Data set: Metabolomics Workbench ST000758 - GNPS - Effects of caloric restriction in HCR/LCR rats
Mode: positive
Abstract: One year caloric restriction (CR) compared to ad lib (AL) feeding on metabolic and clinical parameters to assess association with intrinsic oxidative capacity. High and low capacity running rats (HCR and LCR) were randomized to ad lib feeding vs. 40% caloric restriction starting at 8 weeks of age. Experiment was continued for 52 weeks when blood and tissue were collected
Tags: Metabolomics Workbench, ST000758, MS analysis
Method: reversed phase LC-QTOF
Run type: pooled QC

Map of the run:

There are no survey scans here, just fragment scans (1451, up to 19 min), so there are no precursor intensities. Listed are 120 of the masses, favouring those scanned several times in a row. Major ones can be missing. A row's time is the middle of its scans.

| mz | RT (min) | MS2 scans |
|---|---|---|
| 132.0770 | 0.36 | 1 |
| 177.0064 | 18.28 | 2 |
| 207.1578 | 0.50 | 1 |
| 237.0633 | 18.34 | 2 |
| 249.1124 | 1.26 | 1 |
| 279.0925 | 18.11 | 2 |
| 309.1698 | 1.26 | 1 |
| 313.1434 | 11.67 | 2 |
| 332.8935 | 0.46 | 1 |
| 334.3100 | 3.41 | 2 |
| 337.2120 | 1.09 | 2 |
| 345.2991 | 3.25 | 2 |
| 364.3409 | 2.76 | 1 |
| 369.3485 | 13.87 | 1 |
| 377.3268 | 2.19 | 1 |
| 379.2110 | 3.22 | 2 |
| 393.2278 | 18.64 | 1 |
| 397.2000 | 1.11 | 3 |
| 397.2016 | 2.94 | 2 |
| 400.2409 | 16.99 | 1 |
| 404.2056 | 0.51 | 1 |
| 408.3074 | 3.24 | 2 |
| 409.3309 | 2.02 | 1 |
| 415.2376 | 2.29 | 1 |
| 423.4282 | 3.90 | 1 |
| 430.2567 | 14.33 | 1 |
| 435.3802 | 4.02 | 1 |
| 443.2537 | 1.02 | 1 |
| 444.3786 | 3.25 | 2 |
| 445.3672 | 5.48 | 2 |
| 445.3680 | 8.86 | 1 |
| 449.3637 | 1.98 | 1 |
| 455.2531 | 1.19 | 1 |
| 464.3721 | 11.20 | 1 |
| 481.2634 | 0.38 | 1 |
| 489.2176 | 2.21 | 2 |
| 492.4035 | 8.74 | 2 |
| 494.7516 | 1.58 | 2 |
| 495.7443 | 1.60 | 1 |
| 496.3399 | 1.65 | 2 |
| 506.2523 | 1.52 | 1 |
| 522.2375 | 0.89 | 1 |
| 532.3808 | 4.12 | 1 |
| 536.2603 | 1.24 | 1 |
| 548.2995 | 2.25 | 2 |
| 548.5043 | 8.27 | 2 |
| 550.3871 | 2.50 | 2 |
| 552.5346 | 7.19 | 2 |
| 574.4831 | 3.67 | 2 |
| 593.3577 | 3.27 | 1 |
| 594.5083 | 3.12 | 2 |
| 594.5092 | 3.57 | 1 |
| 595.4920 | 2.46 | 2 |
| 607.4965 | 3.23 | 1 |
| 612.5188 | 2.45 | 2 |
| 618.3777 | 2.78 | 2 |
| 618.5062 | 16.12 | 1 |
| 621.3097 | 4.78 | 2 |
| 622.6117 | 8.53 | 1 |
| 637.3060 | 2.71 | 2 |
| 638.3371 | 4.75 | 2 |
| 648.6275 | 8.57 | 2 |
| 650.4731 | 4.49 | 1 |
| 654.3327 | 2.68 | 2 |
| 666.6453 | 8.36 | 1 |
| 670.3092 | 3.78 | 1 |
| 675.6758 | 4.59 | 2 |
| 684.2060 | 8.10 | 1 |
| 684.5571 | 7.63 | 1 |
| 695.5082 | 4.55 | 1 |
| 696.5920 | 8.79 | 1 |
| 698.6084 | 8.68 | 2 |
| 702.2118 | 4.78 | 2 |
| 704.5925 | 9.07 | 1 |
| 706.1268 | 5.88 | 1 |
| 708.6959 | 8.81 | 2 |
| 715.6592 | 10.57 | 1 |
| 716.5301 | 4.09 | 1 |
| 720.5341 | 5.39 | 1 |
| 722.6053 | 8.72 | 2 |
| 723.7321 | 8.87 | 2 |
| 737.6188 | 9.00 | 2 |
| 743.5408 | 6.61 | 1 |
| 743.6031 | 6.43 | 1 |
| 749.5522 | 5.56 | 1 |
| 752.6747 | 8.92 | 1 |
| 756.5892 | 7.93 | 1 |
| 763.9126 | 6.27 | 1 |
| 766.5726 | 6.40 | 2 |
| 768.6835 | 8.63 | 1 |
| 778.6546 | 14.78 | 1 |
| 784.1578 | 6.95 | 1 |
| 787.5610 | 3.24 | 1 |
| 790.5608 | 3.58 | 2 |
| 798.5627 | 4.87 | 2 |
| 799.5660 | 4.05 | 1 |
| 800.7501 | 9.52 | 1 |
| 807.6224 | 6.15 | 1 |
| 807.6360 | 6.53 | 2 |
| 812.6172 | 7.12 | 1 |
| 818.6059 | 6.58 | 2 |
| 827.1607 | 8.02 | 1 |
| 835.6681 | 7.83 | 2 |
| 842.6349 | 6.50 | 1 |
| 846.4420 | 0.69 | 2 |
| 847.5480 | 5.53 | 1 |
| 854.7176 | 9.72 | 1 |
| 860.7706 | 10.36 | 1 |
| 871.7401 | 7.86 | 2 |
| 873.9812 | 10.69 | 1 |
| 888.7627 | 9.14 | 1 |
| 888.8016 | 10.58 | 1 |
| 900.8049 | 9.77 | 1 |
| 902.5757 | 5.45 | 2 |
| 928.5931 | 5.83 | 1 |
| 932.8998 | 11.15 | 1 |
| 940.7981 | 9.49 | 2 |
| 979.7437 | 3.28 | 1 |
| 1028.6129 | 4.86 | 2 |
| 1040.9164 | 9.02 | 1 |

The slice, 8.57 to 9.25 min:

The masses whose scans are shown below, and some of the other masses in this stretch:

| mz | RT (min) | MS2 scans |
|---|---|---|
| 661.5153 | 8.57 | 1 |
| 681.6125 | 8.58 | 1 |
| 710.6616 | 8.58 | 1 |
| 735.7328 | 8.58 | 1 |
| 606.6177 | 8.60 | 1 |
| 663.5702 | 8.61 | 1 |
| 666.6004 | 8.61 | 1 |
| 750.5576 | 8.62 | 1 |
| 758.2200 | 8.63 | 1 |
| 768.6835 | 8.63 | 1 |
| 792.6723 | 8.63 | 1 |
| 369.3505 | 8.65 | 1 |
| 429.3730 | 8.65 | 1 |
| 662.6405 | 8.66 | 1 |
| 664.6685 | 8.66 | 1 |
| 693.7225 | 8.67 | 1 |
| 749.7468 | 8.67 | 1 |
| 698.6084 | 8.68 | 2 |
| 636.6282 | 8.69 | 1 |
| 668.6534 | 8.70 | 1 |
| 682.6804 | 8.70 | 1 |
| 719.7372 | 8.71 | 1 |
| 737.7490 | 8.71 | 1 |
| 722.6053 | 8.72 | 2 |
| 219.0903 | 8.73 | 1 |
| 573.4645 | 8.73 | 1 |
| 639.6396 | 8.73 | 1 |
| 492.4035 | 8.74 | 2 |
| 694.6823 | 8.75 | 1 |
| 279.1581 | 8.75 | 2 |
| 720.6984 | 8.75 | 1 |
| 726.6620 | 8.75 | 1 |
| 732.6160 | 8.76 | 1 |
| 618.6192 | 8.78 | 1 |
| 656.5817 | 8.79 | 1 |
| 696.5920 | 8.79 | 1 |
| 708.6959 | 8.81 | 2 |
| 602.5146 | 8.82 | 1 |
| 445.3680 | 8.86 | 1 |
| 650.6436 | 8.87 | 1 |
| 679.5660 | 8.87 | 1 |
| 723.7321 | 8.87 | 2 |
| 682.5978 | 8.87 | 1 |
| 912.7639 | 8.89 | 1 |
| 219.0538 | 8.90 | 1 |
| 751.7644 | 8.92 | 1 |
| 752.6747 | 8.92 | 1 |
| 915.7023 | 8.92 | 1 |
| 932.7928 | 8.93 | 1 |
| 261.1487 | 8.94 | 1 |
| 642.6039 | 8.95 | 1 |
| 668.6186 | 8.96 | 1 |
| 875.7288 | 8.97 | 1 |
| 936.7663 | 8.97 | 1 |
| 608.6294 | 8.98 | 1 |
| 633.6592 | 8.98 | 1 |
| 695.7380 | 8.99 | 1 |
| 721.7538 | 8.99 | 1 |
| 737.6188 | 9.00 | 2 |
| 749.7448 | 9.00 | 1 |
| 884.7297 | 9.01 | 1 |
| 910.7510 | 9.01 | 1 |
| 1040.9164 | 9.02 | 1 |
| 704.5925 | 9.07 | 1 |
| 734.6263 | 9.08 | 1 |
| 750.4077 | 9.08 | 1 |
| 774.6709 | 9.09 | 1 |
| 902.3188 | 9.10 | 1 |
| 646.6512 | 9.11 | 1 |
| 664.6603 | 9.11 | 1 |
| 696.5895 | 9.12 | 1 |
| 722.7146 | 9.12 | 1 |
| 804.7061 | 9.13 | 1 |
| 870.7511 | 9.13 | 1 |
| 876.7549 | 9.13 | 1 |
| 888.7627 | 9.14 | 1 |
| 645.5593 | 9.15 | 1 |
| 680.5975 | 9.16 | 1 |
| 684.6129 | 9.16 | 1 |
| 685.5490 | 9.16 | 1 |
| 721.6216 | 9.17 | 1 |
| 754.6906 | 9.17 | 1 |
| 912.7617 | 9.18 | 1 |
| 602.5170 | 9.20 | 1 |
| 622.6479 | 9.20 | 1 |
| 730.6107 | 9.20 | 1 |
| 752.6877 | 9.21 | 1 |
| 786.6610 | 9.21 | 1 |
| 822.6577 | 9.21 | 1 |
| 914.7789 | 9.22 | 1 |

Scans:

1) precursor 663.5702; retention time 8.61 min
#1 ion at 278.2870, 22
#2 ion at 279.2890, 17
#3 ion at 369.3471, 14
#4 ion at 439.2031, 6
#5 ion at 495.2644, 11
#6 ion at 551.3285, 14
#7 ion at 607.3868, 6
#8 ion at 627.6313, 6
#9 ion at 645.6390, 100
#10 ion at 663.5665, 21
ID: The ion is C45H75O3+. This scan alone may not settle the call. Some main peaks are unassigned, so the spectrum may be mixed.

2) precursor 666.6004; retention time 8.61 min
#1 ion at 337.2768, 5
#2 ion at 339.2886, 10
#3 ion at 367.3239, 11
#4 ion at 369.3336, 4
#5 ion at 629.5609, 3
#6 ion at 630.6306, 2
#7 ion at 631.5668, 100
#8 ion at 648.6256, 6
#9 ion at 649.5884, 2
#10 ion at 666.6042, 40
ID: Likely formula C41H76O5 ([M+NH4]+, ion C41H80NO5+). This scan alone may not settle the call.
Peak formulas, by exact mass:
- 666.6042: C41H80NO5+ precursor
- 631.5668: C41H75O4+
- 339.2886: C21H39O3+

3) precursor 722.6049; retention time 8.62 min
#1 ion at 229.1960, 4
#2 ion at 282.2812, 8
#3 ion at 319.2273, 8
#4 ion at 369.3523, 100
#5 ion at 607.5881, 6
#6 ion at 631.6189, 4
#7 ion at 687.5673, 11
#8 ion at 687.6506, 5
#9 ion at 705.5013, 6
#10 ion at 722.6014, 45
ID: Probably CE 20:4;O2, C47H76O4, as [M+NH4]+.
Peak formulas, by exact mass:
- 722.6014: C47H80NO4+ precursor
- 369.3523: C27H45+
- 319.2273: C20H31O3+
- 229.1960: C17H25+

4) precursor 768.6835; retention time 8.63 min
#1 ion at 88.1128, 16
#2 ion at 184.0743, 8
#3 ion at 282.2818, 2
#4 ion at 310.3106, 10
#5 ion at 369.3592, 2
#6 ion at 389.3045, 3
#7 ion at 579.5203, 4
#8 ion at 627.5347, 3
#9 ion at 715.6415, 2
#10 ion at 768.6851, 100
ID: Small ions: 88.1128 C5H14N+.

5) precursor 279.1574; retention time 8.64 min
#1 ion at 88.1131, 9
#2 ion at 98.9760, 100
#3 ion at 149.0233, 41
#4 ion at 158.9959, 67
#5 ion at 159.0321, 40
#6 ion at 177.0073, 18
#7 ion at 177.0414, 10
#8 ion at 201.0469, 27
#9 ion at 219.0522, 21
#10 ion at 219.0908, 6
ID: Likely calcium adduct ion: CaC10H27N2O4+.

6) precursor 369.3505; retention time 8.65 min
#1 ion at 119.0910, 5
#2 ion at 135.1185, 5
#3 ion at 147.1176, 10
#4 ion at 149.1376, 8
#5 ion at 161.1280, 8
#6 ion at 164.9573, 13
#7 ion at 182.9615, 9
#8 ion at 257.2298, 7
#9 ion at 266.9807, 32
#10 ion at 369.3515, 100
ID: Ion formula probably C27H45+. This scan alone may not settle the call.

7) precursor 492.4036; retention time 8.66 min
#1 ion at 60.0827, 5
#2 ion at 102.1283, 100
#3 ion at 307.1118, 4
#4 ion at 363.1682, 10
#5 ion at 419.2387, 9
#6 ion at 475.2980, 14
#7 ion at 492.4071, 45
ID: Ion formula probably C30H54NO4+. This scan alone may not settle the call.

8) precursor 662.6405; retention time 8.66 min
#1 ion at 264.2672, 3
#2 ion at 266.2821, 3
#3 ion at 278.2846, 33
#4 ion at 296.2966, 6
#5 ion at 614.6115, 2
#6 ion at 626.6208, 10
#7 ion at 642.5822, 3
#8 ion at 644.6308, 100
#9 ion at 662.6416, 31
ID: Precursor loses H2O to 644.6308, 2 H2O to 626.6208.

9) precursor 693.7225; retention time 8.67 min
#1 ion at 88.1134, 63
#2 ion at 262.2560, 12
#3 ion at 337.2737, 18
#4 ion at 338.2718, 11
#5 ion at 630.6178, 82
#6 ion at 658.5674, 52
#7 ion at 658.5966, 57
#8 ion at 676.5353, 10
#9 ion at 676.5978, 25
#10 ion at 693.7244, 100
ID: Likely inorganic or metal-containing ion. This scan alone may not settle the call.

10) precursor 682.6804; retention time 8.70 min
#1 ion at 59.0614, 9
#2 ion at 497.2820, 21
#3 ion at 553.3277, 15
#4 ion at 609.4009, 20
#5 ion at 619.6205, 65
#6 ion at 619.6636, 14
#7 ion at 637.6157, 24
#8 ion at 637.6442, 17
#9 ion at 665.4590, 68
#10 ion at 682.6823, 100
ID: Small ions: 59.0614 C2H7N2+.

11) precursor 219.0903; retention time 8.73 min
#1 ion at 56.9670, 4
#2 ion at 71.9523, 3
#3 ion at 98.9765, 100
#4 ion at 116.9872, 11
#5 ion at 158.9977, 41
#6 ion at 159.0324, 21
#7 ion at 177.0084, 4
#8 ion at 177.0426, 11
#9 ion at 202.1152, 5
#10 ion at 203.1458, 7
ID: Likely metal adduct ion.

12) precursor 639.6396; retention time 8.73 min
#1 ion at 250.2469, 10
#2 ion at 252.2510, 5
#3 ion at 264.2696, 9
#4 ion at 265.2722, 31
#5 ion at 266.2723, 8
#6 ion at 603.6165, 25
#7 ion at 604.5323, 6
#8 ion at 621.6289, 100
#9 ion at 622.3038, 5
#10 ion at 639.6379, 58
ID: Ion formula probably C40H83N2O3+. This ion alone may not settle the call.
Peak formulas, by exact mass:
- 639.6379: C40H83N2O3+ precursor
- 621.6289: C40H81N2O2+
- 603.6165: C40H79N2O+
- 264.2696: C18H34N+

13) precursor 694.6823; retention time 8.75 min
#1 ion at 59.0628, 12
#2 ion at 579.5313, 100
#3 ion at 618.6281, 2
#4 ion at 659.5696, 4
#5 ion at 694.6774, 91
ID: Likely inorganic or metal-containing ion.

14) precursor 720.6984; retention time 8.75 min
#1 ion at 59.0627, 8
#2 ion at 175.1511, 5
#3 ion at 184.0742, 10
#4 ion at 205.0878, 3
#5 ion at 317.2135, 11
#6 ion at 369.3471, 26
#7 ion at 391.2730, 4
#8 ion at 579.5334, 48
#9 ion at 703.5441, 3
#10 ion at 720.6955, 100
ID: Ranked ion formulas (unconfirmed): C45H90N3O3+ 0.33.

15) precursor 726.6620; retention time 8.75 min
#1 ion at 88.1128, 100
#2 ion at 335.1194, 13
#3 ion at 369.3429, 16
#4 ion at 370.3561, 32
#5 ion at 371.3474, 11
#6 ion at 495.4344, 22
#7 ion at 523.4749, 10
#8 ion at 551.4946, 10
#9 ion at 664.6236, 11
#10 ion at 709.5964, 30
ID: Ion formula probably C44H88NO6+.

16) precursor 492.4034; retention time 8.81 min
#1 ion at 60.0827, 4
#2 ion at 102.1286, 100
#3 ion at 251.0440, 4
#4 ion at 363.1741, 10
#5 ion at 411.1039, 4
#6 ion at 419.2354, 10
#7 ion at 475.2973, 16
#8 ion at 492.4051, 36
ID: Ranked ion formulas (unconfirmed): C30H54NO4+ 0.23. Small ions: 102.1286 C6H16N+.

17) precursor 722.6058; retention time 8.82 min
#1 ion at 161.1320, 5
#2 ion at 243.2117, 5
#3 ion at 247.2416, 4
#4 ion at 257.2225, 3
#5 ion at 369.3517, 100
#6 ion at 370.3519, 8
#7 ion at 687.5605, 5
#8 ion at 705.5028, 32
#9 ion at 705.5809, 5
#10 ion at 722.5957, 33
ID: Probably CE 20:4;O2, C47H76O4, as [M+NH4]+.
Peak formulas, by exact mass:
- 705.5809: C47H77O4+
- 369.3517: C27H45+
- 247.2416: C18H31+
- 243.2117: C18H27+
- 161.1320: C12H17+

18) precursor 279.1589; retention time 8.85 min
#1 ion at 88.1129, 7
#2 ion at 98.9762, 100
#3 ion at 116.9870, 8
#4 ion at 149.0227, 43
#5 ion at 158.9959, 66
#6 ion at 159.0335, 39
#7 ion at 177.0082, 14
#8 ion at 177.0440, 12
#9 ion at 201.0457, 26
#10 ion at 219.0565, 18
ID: Likely calcium adduct ion: CaC10H27N2O4+.

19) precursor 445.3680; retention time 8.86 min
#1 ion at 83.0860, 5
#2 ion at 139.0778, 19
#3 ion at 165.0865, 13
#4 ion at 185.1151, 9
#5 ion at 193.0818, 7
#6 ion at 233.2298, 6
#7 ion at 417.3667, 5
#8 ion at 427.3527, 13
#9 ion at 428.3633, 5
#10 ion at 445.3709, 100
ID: Ion formula probably C29H49O3+.

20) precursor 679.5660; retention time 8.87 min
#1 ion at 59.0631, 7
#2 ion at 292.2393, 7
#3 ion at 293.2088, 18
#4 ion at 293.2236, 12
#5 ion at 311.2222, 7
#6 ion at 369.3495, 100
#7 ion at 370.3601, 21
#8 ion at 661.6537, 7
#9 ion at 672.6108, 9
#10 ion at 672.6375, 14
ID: Ion formula probably C45H75O4+. This scan alone may not settle the call.

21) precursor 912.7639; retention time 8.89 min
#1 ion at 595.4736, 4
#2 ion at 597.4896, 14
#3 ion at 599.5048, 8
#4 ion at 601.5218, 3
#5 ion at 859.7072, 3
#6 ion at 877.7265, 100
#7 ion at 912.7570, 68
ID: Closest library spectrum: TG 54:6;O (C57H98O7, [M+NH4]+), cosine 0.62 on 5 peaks; too weak to name it. Precursor loses H2O + NH3 to 877.7265.

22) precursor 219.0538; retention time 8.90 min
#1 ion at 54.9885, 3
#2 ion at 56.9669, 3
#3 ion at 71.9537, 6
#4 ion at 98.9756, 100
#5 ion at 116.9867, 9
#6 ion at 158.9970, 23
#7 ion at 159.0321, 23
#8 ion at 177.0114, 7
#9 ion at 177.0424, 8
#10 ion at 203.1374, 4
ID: Likely metal adduct ion.

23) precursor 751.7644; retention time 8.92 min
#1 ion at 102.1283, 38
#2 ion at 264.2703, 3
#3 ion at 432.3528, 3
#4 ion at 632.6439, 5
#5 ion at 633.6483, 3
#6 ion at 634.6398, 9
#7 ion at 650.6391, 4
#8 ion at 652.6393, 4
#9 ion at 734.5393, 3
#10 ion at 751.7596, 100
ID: Ranked ion formulas (unconfirmed): C48H99N2O3+ 0.25. Small ions: 102.1283 C6H16N+.

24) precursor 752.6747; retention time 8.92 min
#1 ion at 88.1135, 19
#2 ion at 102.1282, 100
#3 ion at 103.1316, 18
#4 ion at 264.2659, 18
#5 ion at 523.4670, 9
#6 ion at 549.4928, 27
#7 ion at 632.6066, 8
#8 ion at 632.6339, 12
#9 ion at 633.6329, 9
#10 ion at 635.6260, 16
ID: Small ions: 102.1282 C6H16N+.

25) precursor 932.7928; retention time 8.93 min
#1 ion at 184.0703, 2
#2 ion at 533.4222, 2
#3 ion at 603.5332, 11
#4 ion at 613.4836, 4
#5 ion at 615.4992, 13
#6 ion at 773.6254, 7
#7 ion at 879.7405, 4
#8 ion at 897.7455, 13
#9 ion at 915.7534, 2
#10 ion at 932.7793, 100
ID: The ion is C57H106NO8+.

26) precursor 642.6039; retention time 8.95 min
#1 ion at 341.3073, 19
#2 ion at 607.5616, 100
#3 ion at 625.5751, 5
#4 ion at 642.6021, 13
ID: The ion is C39H80NO5+. This scan alone may not settle the call.

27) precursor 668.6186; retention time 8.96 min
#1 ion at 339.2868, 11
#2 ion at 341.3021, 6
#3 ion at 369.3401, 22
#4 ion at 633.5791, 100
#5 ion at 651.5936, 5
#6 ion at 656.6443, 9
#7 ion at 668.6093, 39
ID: Likely formula C41H78O5 ([M+NH4]+, ion C41H82NO5+). Likely class: Glycerolipids. This scan alone may not settle the call.
Peak formulas, by exact mass:
- 651.5936: C41H79O5+
- 633.5791: C41H77O4+

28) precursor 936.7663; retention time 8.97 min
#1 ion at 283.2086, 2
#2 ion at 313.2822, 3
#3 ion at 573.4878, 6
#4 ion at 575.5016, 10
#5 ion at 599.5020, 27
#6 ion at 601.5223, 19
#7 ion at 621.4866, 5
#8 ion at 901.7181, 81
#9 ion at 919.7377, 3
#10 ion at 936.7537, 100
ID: Ion formula probably C59H102NO7+.

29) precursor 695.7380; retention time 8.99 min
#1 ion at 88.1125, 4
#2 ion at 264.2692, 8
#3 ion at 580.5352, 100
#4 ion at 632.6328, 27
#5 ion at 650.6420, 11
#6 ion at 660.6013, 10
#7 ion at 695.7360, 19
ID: Likely inorganic or metal-containing ion.

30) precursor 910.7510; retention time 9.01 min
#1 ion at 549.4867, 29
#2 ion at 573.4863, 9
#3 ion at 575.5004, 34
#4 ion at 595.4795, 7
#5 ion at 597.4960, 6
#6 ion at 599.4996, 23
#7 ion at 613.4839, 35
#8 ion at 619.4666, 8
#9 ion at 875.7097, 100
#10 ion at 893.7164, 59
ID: Likely formula C57H96O7 ([M+NH4]+, ion C57H100NO7+). Likely class: Glycerolipids.
Peak formulas, by exact mass:
- 875.7097: C57H95O6+
- 613.4839: C39H65O5+
- 573.4863: C37H65O4+
- 549.4867: C35H65O4+

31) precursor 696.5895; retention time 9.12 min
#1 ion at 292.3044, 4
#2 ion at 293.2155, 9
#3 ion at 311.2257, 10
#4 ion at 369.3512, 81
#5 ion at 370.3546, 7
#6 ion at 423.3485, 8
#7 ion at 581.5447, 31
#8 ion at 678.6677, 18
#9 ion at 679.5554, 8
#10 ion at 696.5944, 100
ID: Likely formula C45H74O4 ([M+NH4]+, ion C45H78NO4+). Likely class: Steroids and steroid derivatives. This scan alone may not settle the call.
Peak formulas, by exact mass:
- 696.5944: C45H78NO4+ precursor
- 423.3485: C26H47O4+
- 369.3512: C27H45+
- 311.2257: C21H29NO+•
- 293.2155: C21H27N+•

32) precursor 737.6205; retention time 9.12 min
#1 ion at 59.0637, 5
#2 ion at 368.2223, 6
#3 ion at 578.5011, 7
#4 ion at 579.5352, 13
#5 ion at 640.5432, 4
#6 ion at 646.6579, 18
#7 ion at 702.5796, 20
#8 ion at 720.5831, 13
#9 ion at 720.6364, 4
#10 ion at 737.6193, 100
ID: Ion formula probably C47H81N2O4+. This ion alone may not settle the call.

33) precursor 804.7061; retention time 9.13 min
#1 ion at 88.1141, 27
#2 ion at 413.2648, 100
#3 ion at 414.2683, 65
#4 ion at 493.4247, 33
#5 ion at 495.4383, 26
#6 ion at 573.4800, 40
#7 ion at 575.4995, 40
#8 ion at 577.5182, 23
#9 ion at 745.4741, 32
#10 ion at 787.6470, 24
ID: Ion formula probably C50H94NO6+. This scan alone may not settle the call.

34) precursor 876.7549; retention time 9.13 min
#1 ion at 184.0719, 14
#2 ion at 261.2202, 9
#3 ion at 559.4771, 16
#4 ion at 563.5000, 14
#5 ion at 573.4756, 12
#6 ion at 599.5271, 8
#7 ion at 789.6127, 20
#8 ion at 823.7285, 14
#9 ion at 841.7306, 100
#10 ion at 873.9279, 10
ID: Ion formula probably C54H100NO7+. What was isolated is the M+2 isotope of that ion.

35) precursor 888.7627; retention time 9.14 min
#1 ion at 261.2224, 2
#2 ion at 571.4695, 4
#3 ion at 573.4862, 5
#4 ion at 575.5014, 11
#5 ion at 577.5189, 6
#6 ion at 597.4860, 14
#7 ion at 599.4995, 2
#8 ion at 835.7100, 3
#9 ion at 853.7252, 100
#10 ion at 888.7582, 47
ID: Likely formula C55H98O7 ([M+NH4]+, ion C55H102NO7+). Likely class: Glycerolipids.
Peak formulas, by exact mass:
- 888.7582: C55H102NO7+ precursor
- 853.7252: C55H97O6+
- 577.5189: C37H69O4+
- 575.5014: C37H67O4+
- 573.4862: C37H65O4+

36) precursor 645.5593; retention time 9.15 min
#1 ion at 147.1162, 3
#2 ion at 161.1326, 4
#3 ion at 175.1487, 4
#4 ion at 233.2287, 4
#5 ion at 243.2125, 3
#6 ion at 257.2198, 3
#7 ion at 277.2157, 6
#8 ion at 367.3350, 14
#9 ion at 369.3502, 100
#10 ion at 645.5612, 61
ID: Tentatively the lipid CE 18:4 (C45H72O2, [M+H]+).
Peak formulas, by exact mass:
- 645.5612: C45H73O2+ precursor
- 369.3502: C27H45+
- 367.3350: C27H43+
- 277.2157: C18H29O2+
- 161.1326: C12H17+

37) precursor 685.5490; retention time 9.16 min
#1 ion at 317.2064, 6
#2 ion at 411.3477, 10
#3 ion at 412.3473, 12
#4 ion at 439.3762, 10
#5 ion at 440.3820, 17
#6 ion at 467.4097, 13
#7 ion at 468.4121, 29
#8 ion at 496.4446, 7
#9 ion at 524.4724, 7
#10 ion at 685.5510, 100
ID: Ion formula probably C45H74NaO3+. This ion alone may not settle the call.

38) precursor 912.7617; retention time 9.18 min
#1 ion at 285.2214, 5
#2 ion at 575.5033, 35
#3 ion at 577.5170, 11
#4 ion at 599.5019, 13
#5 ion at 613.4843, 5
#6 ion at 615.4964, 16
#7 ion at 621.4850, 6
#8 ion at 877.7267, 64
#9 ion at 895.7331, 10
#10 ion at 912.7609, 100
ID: Ion formula probably C57H102NO7+.
Peak formulas, by exact mass:
- 912.7609: C57H102NO7+ precursor
- 877.7267: C57H97O6+
- 615.4964: C39H67O5+
- 613.4843: C39H65O5+
- 599.5019: C39H67O4+
- 577.5170: C37H69O4+
- 575.5033: C37H67O4+
- 285.2214: C20H29O+

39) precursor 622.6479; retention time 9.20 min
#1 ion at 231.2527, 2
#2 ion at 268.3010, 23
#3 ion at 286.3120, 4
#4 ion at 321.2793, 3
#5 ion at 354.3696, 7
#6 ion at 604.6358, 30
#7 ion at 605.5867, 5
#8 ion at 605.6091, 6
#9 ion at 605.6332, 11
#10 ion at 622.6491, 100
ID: Ion formula probably C41H84NO2+. This scan alone may not settle the call.

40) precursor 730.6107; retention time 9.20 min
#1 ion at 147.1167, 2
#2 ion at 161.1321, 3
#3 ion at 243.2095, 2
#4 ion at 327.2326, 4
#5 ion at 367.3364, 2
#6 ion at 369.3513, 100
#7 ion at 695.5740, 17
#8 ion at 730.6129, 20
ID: Probably CE 22:6;O, C49H76O3, as [M+NH4]+.
Peak formulas, by exact mass:
- 730.6129: C49H80NO3+ precursor
- 695.5740: C49H75O2+
- 369.3513: C27H45+

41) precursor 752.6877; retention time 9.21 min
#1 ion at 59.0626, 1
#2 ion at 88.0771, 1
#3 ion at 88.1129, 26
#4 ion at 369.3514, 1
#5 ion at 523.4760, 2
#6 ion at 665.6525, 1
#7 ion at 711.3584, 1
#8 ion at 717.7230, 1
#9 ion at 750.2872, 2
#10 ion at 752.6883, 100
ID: Ranked ion formulas (unconfirmed): C50H90NO3+ 0.19. Small ions: 88.1129 C5H14N+.

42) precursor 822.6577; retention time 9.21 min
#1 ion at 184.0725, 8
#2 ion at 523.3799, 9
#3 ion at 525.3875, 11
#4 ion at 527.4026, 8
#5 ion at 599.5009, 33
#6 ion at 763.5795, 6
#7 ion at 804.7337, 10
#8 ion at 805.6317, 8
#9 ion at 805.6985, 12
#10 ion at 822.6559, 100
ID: Precursor loses NH3 to 805.6317.

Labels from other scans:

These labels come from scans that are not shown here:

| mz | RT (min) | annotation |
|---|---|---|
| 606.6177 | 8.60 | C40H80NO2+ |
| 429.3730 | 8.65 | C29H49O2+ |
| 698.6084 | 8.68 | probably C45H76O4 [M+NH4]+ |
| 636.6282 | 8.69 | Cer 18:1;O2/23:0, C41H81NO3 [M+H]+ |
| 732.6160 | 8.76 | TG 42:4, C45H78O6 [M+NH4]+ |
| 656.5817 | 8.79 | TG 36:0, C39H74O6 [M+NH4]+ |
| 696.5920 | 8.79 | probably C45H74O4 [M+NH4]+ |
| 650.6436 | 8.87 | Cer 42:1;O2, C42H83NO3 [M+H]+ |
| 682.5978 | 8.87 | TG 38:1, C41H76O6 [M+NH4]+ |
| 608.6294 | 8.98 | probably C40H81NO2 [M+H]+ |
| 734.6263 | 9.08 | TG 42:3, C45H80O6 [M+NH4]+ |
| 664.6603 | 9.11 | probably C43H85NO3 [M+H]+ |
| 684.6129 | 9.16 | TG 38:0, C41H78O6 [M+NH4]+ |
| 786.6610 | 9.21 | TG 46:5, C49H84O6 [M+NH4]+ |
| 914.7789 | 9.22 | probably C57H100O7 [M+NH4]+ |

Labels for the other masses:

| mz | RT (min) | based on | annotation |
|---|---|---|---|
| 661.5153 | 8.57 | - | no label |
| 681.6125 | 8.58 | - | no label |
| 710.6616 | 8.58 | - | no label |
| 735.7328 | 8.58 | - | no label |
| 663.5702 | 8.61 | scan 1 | probably C45H75O3+ (the spectrum may be mixed) |
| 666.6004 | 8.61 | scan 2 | probably C41H76O5 [M+NH4]+ |
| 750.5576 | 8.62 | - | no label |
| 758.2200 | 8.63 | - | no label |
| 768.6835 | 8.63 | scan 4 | no label |
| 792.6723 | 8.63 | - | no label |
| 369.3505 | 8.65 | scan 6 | tentatively C27H45+ |
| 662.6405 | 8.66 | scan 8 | no label |
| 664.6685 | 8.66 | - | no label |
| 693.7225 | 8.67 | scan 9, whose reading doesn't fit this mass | no label |
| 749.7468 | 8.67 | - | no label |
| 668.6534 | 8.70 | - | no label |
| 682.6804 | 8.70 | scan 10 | no label |
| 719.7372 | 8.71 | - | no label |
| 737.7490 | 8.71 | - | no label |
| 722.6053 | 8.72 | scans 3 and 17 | likely CE 20:4;O2, C47H76O4 [M+NH4]+ |
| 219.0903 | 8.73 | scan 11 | probably a metal adduct ion |
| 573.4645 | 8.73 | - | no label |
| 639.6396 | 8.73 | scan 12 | tentatively C40H83N2O3+ |
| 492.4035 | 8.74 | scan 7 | tentatively C30H54NO4+ |
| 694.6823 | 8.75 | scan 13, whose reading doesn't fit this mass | no label |
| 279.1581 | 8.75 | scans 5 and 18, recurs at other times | probably a calcium adduct ion (perhaps background, or a peak's tail) |
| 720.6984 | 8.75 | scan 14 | no label |
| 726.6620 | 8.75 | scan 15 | tentatively C44H88NO6+ |
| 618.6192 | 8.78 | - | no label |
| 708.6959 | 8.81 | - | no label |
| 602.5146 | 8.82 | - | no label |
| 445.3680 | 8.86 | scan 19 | tentatively C29H49O3+ |
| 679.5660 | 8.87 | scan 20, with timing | probably [M+H]+ of the molecule that gives 696.5920 (C45H74O4) |
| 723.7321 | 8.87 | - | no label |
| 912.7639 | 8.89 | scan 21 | no label |
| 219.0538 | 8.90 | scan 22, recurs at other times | probably a metal adduct ion (perhaps background, or a peak's tail) |
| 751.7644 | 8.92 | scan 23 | no label |
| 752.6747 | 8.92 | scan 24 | no label |
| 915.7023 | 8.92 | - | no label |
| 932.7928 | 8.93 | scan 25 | probably C57H106NO8+ |
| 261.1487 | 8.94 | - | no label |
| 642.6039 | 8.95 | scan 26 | probably C39H80NO5+ |
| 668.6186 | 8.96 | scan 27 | probably C41H78O5 [M+NH4]+ |
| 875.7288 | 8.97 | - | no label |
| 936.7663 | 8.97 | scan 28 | tentatively C59H102NO7+ |
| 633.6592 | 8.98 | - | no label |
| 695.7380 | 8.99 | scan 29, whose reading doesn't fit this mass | no label |
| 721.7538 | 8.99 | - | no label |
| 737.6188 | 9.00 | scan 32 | tentatively C47H81N2O4+ |
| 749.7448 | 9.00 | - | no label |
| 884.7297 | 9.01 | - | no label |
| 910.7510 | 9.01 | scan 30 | probably C57H96O7 [M+NH4]+ |
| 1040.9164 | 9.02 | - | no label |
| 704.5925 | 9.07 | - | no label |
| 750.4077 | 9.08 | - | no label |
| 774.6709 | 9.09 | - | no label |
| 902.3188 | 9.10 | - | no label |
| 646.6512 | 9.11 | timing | probably [M+H-H2O]+ of the molecule that gives 664.6603 (C43H85NO3) |
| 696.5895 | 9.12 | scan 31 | probably C45H74O4 [M+NH4]+ |
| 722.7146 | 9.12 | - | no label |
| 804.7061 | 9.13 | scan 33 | tentatively C50H94NO6+ |
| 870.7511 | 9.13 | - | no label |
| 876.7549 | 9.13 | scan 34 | perhaps an isotope peak of C54H100NO7+ |
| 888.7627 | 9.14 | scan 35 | probably C55H98O7 [M+NH4]+ |
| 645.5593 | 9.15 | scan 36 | tentatively CE 18:4, C45H72O2 [M+H]+ |
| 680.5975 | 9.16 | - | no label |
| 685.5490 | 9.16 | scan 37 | tentatively C45H74NaO3+ |
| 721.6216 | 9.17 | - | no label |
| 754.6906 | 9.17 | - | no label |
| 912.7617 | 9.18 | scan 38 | tentatively C57H102NO7+ |
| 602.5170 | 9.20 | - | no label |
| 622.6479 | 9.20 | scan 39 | tentatively C41H84NO2+ |
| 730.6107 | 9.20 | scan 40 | likely CE 22:6;O, C49H76O3 [M+NH4]+ |
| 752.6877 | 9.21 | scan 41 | no label |
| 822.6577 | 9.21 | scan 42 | no label |

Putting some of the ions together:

- At 8.79 min, 2 masses probably come from one molecule, C45H74O4: 696.5920 [M+NH4]+ and 679.5660 [M+H]+.
- At 9.11 min, 2 masses probably come from one molecule, C43H85NO3: 664.6603 [M+H]+ and 646.6512 [M+H-H2O]+.